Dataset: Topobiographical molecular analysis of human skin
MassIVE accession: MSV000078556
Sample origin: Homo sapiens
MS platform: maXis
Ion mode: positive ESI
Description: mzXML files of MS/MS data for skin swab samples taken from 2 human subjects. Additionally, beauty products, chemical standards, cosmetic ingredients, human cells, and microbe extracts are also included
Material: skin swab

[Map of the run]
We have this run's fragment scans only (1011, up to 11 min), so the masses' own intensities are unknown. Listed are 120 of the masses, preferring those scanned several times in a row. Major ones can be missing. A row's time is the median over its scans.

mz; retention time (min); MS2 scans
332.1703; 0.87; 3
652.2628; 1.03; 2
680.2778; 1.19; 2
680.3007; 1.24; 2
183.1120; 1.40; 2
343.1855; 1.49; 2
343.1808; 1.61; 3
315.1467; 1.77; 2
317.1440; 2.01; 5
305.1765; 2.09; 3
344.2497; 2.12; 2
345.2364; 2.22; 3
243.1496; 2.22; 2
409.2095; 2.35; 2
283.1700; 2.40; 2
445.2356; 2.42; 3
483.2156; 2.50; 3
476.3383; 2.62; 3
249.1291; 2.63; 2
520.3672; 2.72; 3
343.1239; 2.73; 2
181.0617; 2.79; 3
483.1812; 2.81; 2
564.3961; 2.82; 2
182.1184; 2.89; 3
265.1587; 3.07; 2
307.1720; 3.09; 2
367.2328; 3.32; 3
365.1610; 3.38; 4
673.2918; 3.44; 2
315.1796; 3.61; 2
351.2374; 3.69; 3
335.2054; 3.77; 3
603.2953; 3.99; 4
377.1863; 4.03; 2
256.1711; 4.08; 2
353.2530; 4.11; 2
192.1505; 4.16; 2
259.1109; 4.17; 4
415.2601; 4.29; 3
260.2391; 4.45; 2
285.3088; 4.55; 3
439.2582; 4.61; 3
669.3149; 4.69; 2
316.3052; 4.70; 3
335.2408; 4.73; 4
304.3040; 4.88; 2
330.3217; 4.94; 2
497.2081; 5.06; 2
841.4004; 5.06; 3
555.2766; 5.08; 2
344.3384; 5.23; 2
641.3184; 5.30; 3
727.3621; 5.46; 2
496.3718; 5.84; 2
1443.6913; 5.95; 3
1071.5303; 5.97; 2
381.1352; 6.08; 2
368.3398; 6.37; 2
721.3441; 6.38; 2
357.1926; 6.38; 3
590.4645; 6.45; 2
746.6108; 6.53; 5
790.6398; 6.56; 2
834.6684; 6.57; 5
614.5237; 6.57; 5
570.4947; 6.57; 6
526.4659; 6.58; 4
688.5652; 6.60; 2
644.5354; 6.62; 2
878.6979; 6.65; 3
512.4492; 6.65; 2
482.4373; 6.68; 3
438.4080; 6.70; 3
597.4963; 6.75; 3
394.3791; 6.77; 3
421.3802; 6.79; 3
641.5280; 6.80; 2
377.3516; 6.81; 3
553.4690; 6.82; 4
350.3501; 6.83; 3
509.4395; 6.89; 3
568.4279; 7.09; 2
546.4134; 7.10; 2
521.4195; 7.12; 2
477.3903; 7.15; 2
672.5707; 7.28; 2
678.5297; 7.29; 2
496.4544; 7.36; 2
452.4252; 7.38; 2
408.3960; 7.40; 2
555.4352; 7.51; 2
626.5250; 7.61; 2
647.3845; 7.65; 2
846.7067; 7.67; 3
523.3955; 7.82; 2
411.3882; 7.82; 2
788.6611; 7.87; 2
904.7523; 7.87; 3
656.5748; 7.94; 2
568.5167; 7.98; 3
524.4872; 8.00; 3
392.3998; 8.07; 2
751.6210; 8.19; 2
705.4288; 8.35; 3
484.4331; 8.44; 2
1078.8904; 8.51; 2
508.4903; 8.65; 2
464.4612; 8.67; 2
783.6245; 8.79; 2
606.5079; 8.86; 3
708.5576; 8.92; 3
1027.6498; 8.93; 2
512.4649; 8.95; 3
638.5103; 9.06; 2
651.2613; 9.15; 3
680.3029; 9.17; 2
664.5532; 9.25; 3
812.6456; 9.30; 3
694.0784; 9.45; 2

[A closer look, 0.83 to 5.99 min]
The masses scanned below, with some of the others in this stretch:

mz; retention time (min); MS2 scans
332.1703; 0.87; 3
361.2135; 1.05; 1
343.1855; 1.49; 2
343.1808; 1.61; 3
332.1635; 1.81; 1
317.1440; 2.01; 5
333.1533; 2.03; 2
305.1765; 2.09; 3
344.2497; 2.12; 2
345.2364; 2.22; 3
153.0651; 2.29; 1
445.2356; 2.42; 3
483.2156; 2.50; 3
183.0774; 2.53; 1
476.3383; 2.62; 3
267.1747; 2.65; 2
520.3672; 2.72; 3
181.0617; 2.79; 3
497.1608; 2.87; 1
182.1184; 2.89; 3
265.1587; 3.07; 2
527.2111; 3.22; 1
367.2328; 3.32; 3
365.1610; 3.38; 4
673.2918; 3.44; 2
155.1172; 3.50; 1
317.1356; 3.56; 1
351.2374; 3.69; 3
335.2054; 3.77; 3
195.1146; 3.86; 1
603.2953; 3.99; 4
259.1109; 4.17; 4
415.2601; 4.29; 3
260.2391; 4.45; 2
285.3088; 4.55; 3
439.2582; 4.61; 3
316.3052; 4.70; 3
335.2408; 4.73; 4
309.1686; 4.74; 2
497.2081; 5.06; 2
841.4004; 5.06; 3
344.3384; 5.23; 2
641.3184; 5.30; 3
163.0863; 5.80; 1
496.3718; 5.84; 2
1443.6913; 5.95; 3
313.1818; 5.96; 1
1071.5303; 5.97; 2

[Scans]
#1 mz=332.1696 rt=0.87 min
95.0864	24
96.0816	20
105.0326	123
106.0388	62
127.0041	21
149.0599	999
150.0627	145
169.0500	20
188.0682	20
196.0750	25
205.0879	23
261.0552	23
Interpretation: Ion formula probably C15H26NO7+. This spectrum alone may not be enough to confirm it.

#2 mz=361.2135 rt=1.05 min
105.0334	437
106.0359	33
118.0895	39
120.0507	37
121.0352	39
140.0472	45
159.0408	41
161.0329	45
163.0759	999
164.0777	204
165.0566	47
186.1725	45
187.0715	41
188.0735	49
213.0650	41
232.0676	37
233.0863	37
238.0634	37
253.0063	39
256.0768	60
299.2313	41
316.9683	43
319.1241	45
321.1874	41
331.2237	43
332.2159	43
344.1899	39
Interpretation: Ion formula probably C20H29N2O4+.

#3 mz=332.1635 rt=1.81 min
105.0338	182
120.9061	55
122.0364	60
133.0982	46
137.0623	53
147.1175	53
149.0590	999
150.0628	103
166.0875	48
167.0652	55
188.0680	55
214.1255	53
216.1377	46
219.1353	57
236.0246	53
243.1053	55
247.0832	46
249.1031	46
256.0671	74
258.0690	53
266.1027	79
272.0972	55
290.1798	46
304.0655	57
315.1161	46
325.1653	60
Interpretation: Ion formula probably C16H27ClNO4+. This spectrum alone may not be enough to confirm it.
Candidates for C16H23ClO4 [M+NH4]+, with the chance of each:
  O=C(OCCOCCOCCCCCCl)c1ccccc1 (in silico), p=0.14
  other, p=0.86

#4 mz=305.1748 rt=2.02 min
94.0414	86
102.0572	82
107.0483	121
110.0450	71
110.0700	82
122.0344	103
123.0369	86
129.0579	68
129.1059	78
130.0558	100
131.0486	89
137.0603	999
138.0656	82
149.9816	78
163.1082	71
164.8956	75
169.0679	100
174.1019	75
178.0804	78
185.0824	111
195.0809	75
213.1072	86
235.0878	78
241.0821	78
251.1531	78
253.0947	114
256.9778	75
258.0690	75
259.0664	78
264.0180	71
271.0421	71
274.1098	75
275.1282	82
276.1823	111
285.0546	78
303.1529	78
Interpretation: Ion C18H25O4+, likely [M+H]+ of C18H24O4; structure open. A better scan would help confirm this.

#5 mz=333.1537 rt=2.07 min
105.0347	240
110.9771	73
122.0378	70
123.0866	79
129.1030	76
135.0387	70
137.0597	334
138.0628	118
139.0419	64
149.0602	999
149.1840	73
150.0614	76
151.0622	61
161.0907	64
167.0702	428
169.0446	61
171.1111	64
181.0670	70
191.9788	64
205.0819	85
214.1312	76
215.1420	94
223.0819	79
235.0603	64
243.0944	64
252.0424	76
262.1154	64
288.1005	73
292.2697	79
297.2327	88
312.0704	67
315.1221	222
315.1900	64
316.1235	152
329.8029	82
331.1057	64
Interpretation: Ion formula probably C15H25O8+. A better scan would help confirm this.

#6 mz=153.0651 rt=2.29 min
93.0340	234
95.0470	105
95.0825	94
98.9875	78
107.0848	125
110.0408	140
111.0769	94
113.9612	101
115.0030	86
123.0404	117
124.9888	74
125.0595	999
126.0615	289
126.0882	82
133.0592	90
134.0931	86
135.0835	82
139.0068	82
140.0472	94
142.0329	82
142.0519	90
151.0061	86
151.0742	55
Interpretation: Ion formula probably C7H9N2O2+. A better scan would help confirm this.

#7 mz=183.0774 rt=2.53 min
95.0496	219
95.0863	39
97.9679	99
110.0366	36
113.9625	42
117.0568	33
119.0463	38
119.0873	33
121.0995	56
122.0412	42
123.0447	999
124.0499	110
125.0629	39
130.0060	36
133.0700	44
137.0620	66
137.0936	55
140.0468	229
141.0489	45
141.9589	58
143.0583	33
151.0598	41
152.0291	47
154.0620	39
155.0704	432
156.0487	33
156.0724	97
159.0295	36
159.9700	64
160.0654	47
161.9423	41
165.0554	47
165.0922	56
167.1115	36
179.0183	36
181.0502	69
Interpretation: Ion formula probably C8H11N2O3+.

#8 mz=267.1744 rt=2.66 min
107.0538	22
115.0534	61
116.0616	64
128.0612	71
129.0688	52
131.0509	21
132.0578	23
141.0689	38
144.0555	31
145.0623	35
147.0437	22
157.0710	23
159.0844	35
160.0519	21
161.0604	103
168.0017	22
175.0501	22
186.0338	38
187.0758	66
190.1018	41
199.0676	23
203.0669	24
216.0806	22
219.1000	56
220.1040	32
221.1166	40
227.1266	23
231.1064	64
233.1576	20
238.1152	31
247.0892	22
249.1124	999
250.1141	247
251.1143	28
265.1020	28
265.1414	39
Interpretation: Likely calcium adduct ion: CaC13H27N2O+.

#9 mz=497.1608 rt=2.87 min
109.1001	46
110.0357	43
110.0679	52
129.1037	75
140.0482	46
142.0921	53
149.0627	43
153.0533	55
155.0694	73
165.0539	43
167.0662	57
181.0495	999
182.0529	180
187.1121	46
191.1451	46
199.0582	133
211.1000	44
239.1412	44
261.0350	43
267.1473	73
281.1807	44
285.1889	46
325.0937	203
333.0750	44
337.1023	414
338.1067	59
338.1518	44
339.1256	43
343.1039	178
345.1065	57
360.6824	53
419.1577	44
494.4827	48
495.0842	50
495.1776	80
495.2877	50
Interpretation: Ion C23H29O12+, likely [M+H]+ of C23H28O12; structure open. A better scan would help confirm this.

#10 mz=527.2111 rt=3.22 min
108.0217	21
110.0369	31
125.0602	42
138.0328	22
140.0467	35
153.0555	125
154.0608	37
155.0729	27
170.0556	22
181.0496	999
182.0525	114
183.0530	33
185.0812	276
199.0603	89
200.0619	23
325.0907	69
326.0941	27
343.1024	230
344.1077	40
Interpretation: Ion formula probably C25H35O12+. Another ion of the same compound would help confirm this.

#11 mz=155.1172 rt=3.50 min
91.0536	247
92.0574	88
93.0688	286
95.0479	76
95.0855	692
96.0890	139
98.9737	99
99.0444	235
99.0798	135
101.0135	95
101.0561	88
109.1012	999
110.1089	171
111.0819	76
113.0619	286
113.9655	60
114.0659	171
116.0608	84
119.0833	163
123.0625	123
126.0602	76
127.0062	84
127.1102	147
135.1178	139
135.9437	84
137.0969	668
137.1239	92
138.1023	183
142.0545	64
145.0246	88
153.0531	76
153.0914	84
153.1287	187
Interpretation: Ion formula probably C8H15N2O+.

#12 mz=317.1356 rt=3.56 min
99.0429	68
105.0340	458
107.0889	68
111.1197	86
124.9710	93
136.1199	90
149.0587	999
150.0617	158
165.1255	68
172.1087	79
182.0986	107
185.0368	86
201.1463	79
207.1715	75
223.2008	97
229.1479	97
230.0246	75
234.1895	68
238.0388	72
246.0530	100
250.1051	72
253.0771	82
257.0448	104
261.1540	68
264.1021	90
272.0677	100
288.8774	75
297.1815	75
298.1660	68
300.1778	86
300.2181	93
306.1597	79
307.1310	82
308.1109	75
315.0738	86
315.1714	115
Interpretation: Ion formula probably C18H21O5+. May be an in-source fragment.

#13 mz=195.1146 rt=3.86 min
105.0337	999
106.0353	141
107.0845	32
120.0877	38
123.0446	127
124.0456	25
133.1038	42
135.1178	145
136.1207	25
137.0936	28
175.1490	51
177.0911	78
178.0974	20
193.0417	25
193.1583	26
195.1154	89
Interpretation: Ion formula probably C10H15N2O2+. A better scan would help confirm this.

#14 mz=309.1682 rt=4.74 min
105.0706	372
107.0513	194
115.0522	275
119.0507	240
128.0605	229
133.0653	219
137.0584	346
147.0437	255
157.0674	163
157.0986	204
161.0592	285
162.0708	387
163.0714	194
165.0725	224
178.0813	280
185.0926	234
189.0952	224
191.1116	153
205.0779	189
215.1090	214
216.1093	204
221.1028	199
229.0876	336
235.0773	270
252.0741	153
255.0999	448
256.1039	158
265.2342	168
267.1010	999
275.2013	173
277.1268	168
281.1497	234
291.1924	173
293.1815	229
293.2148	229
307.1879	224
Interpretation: Ion formula probably C15H26NaO5+. This spectrum alone may not be enough to confirm it. Much of the strong signal is not assigned to this ion.

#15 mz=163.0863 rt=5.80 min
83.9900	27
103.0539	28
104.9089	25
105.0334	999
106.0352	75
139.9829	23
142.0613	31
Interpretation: Ion formula probably C9H11N2O+.

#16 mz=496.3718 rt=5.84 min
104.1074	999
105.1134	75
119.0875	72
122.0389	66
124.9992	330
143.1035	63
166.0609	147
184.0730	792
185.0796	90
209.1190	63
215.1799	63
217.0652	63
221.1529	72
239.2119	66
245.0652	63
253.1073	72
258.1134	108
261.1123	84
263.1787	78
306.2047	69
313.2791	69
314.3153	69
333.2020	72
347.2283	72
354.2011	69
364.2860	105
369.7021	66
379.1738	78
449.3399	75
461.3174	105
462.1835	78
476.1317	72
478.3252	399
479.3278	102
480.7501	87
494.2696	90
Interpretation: A weak lead: LPC O-17:0, C25H54NO6P, [M+H]+.

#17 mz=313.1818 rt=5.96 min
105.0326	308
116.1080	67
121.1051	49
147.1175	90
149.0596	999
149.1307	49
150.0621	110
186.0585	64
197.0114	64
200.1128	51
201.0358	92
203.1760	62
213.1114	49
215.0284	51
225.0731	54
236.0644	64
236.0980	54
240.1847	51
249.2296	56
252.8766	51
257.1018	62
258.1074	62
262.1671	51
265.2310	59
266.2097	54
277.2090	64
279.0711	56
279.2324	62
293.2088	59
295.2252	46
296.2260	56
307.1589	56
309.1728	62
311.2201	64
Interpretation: Ion formula probably C20H25O3+. A better scan would help confirm this.

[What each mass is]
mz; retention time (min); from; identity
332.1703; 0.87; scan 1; tentatively C15H26NO7+
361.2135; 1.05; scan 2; tentatively C20H29N2O4+
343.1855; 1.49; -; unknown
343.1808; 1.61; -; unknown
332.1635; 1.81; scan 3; tentatively C16H27ClNO4+
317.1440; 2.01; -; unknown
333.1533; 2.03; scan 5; tentatively C15H25O8+
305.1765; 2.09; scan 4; probably C18H24O4 [M+H]+
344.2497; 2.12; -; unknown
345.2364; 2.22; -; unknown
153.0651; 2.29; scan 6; tentatively C7H9N2O2+
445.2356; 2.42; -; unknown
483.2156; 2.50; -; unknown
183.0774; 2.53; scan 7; tentatively C8H11N2O3+
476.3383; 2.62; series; probably a PEG-type polymer or detergent, in a series with steps of C2H4O
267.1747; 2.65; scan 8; probably a calcium adduct ion
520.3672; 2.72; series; probably a PEG-type polymer or detergent, in a series with steps of C2H4O
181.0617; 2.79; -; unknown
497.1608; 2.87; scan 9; probably C23H28O12 [M+H]+
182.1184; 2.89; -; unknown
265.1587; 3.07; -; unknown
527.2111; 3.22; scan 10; tentatively C25H35O12+
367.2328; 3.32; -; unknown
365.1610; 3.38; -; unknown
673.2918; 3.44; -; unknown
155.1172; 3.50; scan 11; tentatively C8H15N2O+
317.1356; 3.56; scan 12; tentatively C18H21O5+
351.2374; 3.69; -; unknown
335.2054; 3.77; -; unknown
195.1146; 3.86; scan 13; tentatively C10H15N2O2+
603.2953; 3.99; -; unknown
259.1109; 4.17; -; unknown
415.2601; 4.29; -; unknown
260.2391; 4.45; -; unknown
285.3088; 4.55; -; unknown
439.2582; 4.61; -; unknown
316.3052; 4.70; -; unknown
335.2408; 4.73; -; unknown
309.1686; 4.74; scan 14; tentatively C15H26NaO5+ (the spectrum may be mixed)
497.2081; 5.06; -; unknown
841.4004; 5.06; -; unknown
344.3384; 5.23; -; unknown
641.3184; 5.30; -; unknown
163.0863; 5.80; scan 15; tentatively C9H11N2O+
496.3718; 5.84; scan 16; tentatively LPC O-17:0, C25H54NO6P [M+H]+
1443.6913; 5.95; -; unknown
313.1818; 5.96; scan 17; tentatively C20H25O3+
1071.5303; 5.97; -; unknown